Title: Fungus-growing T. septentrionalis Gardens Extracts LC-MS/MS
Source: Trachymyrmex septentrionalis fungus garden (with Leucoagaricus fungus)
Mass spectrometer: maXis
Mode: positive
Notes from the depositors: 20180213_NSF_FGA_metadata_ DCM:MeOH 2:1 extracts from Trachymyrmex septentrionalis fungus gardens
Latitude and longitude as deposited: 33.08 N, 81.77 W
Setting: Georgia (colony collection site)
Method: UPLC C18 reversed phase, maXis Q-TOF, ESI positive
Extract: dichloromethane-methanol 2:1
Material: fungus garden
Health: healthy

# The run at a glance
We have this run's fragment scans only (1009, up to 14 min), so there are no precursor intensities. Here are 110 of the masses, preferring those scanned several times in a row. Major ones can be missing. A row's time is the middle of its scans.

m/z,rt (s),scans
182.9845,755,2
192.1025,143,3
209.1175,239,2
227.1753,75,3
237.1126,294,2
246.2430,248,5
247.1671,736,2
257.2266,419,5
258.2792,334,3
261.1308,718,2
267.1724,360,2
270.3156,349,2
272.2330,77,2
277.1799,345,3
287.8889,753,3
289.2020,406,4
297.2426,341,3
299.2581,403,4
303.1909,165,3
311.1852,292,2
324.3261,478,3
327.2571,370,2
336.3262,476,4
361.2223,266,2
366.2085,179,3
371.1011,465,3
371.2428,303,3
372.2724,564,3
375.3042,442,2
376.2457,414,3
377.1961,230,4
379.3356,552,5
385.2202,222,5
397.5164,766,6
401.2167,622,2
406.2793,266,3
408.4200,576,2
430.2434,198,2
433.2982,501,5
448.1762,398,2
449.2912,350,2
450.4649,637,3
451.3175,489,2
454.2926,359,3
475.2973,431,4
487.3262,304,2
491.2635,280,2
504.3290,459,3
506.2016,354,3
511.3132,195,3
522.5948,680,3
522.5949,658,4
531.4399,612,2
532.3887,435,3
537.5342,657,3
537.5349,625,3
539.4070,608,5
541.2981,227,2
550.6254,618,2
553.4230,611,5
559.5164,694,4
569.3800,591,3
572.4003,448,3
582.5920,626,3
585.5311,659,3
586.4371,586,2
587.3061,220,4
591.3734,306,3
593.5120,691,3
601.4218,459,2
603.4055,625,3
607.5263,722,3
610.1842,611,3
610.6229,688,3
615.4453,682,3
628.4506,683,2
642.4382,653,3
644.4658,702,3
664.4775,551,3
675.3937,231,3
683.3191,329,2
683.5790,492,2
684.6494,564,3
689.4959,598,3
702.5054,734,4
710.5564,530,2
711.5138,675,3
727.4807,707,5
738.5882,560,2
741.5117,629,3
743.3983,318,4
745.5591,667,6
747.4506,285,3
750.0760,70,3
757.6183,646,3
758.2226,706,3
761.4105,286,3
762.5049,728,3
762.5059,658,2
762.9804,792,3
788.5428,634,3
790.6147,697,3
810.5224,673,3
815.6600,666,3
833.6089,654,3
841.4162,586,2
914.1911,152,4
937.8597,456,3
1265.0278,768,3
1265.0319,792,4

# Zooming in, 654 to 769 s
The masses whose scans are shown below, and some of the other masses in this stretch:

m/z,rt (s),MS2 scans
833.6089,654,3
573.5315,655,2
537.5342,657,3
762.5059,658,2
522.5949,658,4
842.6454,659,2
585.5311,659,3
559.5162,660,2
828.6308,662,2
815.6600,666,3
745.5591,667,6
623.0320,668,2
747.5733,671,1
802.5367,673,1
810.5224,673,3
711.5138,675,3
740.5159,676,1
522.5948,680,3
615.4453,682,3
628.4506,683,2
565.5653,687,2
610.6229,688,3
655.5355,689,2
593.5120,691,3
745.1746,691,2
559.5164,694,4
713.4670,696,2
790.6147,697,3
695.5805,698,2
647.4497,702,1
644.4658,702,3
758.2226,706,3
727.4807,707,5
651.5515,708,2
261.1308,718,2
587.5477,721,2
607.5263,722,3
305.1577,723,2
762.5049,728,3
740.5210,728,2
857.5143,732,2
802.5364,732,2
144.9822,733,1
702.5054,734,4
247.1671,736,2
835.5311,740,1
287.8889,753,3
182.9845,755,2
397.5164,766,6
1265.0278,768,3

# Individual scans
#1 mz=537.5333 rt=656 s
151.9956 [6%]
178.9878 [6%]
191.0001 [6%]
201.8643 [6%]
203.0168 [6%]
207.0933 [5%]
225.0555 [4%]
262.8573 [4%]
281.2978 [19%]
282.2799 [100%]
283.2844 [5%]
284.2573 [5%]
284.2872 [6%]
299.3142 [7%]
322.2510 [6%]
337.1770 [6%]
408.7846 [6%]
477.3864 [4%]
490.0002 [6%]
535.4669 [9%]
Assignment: Tentative composition C34H69N2O2+. (p = 0.61).
Annotated peaks: 282.2799: C18H36NO+ | 284.2573: C17H34NO2+
Chance of each structure for C34H68N2O2 [M+H]+: N-[2-(hexadecanoylamino)ethyl]hexadecanamide, CCCCCCCCCCCCCCCC(=O)NCCNC(=O)CCCCCCCCCCCCCCC, p=37% | none of these, p=63%

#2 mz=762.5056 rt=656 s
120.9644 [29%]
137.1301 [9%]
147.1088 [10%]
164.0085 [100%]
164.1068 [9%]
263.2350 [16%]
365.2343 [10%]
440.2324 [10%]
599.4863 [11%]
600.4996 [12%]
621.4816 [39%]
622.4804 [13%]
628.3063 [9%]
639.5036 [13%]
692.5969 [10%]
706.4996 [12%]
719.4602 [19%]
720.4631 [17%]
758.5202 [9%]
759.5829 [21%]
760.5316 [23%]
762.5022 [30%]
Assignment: Tentative composition C41H74NNaO8P+. (p = 0.74).
Annotated peaks: 164.0085: C2H8NNaO4P+ | 164.1068: C10H14NO+ | 263.2350: C16H32NaO+ | 719.4602: C39H69NaO8P+ loss of C2H5N | 720.4631: C38H68NNaO8P+ loss of C3H6 | 762.5022: precursor

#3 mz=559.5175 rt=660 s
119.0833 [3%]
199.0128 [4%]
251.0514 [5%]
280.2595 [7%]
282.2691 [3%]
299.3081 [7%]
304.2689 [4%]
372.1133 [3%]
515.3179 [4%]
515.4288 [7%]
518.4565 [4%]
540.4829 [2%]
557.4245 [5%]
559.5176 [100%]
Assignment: Tentative composition C34H68N2NaO2+. Another ion of the same compound would help confirm this.

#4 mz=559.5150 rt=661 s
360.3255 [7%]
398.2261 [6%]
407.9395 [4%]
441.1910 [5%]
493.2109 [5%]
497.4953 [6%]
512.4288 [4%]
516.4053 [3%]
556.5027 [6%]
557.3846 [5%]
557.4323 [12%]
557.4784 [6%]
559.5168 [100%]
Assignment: Tentative composition C34H68N2NaO2+. Another ion of the same compound would help confirm this.

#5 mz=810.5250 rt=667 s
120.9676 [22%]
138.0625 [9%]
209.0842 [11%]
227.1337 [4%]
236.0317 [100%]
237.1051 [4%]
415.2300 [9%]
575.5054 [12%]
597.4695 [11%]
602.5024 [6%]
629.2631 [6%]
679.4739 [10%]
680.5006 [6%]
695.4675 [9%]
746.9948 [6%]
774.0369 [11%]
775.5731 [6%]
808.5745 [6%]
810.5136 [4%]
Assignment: Ion C42H78NNaO10P+, likely [M+Na]+ of C42H78NO10P; structure open. (p = 0.95).
Annotated peaks: 120.9676: C2H2O4P+ | 209.0842: C14H11NO+•

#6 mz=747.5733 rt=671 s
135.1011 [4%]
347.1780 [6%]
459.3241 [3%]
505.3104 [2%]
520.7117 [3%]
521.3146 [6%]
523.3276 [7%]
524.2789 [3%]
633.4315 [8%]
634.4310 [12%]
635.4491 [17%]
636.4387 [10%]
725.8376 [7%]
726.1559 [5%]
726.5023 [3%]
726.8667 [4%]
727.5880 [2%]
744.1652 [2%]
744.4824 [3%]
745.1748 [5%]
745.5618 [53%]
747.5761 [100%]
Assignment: Fragments with one fitting formula: 135.1011 C6H15O3+. Ranked ion formulas (unconfirmed): C45H79O8+ 0.14; C52H75O3+ 0.11.

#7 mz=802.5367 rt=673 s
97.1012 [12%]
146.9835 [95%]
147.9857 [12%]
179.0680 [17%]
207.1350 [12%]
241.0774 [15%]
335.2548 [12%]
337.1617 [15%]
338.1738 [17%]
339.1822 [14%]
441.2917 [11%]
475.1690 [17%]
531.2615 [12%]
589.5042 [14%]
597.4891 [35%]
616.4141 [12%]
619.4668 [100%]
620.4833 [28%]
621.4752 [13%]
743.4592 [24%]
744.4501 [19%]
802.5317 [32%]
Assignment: Tentative composition C44H78NNaO8P+. (p = 0.64).
Annotated peaks: 97.1012: C7H13+ | 146.9835: C4H4O4P+ | 179.0680: C8H12NaO3+ | 207.1350: C11H20NaO2+ | 335.2548: C19H36NaO3+ | 743.4592: C41H69NaO8P+ loss of C3H9N | 802.5317: precursor

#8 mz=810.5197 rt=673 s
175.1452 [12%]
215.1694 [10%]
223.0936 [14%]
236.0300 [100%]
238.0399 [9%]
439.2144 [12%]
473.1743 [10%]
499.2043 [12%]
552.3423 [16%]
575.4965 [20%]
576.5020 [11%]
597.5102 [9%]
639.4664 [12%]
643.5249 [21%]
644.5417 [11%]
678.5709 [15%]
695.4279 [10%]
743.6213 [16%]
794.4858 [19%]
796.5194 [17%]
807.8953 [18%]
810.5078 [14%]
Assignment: Ion C42H78NNaO10P+, likely [M+Na]+ of C42H78NO10P; structure open. A better scan would help confirm this. (p = 0.84).
Annotated peaks: 223.0936: C10H16NaO4+ | 236.0300: C5H12NNaO6P+ | 499.2043: C22H37NaO9P+ | 576.5020: C36H66NO4+ | 639.4664: C40H63O6+ | 678.5709: C41H76NO6+ | 695.4279: C36H65NaO9P+

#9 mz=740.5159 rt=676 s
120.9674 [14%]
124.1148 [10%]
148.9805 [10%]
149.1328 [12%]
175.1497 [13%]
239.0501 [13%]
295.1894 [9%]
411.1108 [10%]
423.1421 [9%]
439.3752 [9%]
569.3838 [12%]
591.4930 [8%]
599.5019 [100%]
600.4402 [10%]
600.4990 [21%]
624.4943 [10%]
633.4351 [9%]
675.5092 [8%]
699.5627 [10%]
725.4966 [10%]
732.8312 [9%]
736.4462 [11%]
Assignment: Tentative composition C41H75NO8P+. (p = 0.57).
Annotated peaks: 120.9674: C2H2O4P+ | 149.1328: C11H17+ | 295.1894: C17H27O4+ | 439.3752: C27H51O4+ | 569.3838: C31H56NO6P+• | 591.4930: C37H68O3P+ | 599.5019: C39H67O4+ | 600.4402: C33H63NO6P+ | 600.4990: C38H66NO4+ | 725.4966: C40H72NO8P+•

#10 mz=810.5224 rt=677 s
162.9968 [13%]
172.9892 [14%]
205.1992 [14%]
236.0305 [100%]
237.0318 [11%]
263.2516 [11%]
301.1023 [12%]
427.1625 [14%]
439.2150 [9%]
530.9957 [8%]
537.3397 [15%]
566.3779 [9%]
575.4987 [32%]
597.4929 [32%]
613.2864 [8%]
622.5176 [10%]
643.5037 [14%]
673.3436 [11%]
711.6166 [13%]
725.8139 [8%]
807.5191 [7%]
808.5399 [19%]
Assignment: Ion C42H78NNaO10P+, likely [M+Na]+ of C42H78NO10P; structure open. A better scan would help confirm this. (p = 0.84)

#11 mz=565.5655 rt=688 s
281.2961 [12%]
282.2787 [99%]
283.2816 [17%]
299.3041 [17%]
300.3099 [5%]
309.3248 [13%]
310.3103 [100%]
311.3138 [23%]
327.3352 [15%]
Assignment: [M+H]+ of C36H72N2O2; probably N-[2-(hexadecanoylamino)ethyl]octadecanamide, CCCCCCCCCCCCCCCCCC(=O)NCCNC(=O)CCCCCCCCCCCCCCC or a near isomer. (p = 0.73).
Annotated peaks: 281.2961: C18H37N2+ | 282.2787: C18H36NO+ | 299.3041: C18H39N2O+ | 309.3248: C20H41N2+ | 310.3103: C20H40NO+ | 327.3352: C20H43N2O+

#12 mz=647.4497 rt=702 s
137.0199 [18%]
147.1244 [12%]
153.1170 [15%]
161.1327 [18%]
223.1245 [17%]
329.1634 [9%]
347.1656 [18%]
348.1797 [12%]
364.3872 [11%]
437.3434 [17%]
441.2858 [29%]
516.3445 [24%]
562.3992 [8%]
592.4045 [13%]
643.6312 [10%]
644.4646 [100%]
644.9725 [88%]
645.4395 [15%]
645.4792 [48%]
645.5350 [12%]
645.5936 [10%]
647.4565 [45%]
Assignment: Fragments with one fitting formula: 161.1327 C12H17+, 147.1244 C5H15N4O+.

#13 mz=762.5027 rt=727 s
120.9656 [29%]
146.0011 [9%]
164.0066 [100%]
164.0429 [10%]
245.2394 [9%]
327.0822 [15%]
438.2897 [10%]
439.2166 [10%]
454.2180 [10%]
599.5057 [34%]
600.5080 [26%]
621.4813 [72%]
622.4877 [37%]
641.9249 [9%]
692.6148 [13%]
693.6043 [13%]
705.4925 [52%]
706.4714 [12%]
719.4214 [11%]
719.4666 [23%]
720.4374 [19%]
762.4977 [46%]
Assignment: Tentative composition C43H73NO8P+. A better scan would help confirm this.

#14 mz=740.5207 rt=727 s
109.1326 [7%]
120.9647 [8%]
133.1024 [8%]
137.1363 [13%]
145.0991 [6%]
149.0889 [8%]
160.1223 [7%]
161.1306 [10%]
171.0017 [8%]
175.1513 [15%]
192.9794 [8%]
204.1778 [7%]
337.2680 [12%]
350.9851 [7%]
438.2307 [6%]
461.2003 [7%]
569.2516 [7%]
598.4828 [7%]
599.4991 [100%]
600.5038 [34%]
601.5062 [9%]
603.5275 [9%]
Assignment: Fragments are those of a phosphatidylethanolamine. Mass fits PE 36:4, C41H74NO8P, as [M+H]+.
Annotated peaks: 133.1024: C10H13+

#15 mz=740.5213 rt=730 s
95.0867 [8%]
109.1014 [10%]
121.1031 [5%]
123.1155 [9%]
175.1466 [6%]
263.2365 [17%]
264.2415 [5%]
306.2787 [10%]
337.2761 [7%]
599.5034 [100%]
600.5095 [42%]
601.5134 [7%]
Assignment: [M+H]+ of PE 36:4, C41H74NO8P (rule-based lipid annotation).
Annotated peaks: 95.0867: C7H11+ | 109.1014: C8H13+ | 263.2365: C18H31O+ | 306.2787: C20H36NO+ | 599.5034: C39H67O4+

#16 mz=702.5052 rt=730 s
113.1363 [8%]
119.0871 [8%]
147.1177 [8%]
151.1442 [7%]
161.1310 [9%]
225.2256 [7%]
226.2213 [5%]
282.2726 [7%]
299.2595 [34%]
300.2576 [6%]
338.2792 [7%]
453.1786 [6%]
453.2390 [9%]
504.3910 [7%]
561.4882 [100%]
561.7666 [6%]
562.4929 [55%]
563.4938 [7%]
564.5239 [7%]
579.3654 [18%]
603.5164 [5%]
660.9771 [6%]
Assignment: Level 3: PE 33:2 | C38H72NO8P | [M+H]+.
Annotated peaks: 147.1177: C11H15+ | 299.2595: C18H35O3+ | 561.4882: C36H65O4+ | 562.4929: C32H69NO4P+

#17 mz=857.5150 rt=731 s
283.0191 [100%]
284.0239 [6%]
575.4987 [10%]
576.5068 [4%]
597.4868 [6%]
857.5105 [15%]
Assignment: Ion C43H79NaO13P+, likely [M+Na]+ of C43H79O13P; structure open. (p = 0.94).
Annotated peaks: 283.0191: C6H13NaO9P+ | 857.5105: precursor

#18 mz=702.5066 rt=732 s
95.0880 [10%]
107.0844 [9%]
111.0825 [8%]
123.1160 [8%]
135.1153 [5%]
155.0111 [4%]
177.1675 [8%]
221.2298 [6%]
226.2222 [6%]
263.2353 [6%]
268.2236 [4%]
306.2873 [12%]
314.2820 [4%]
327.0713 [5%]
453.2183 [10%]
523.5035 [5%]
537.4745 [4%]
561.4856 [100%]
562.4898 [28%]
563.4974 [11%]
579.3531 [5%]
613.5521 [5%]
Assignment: PE 33:2, C38H72NO8P, [M+H]+; phosphatidylethanolamine by its class-specific fragments. Sum composition; the individual chains are not resolved.
Annotated peaks: 107.0844: C8H11+ | 123.1160: C9H15+ | 155.0111: C3H8O5P+ | 263.2353: C18H31O+ | 561.4856: C36H65O4+

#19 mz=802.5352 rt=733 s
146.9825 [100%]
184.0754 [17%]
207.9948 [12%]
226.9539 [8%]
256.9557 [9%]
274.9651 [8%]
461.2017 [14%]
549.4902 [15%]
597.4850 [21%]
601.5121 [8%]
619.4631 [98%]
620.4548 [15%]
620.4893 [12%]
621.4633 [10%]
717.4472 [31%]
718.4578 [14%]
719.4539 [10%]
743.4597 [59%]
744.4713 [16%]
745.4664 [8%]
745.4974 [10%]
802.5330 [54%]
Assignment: Tentative composition C46H77NO8P+. (p = 0.74). Class: Glycerophospholipids.
Annotated peaks: 184.0754: C12H10NO+ | 549.4902: C35H65O4+ | 717.4472: C41H66O8P+ loss of C5H11N | 718.4578: C44H65NO5P+ | 743.4597: C43H68O8P+ loss of C3H9N | 744.4713: C43H69O8P+• | 802.5330: precursor

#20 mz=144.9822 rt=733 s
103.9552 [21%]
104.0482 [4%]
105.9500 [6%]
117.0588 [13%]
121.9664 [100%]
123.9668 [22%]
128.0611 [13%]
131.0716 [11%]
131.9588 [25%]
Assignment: Likely inorganic or metal-containing ion. (p = 0.80)

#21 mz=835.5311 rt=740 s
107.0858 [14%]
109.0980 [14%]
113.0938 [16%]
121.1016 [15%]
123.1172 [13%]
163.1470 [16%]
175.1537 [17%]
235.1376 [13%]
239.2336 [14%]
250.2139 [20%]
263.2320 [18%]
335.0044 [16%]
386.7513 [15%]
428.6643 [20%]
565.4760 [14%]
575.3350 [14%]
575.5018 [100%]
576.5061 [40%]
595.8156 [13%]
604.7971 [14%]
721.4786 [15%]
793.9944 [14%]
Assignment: Ion C43H80O13P+, likely [M+H]+ of C43H79O13P; structure open. (p = 0.74).
Annotated peaks: 107.0858: C8H11+ | 121.1016: C9H13+ | 123.1172: C9H15+ | 163.1470: C12H19+ | 565.4760: C35H66O3P+ | 575.3350: C29H52O9P+ | 575.5018: C37H67O4+

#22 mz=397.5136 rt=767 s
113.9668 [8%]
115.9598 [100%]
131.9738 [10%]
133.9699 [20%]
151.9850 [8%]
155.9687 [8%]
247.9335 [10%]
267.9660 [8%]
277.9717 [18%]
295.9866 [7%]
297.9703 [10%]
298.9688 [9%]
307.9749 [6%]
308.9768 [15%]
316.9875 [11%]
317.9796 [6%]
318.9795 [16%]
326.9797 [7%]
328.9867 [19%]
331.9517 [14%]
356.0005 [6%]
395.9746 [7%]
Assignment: Likely inorganic or metal-containing ion. A better scan would help confirm this. (p = 0.60)

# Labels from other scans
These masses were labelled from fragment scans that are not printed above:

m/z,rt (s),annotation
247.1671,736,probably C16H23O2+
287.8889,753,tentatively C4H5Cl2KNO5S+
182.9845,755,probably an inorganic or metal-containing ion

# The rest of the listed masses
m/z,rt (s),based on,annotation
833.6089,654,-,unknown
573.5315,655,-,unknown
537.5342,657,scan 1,tentatively C34H69N2O2+
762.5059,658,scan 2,tentatively C41H74NNaO8P+
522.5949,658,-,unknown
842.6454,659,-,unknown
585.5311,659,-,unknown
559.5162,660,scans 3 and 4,tentatively C34H68N2NaO2+
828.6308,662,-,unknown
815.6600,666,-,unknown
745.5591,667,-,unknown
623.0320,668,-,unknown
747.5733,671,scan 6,unknown
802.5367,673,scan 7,tentatively C44H78NNaO8P+
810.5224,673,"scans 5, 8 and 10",probably C42H78NO10P [M+Na]+
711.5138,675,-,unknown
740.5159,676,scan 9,tentatively C41H75NO8P+
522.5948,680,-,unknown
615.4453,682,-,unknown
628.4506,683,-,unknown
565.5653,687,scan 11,"likely N-[2-(hexadecanoylamino)ethyl]octadecanamide or an isomer, C36H72N2O2 [M+H]+, usually a lab contaminant"
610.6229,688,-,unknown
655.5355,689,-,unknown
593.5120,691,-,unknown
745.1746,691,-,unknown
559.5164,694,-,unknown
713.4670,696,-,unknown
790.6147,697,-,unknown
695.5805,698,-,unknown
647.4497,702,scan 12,unknown
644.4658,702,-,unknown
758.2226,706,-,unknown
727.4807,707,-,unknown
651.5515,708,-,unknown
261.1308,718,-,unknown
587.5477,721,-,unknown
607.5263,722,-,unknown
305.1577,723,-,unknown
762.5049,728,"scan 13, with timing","tentatively C43H73NO8P+, though it may just be [M+Na]+ of the molecule that gives 740.5210 (PE 36:4)"
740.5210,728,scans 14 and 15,"PE 36:4, C41H74NO8P [M+H]+"
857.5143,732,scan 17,probably C43H79O13P [M+Na]+
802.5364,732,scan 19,tentatively C46H77NO8P+
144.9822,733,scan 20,probably an inorganic or metal-containing ion
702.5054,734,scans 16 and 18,"PE 33:2, C38H72NO8P [M+H]+"
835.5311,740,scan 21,probably C43H79O13P [M+H]+
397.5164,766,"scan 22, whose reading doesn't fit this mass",unknown
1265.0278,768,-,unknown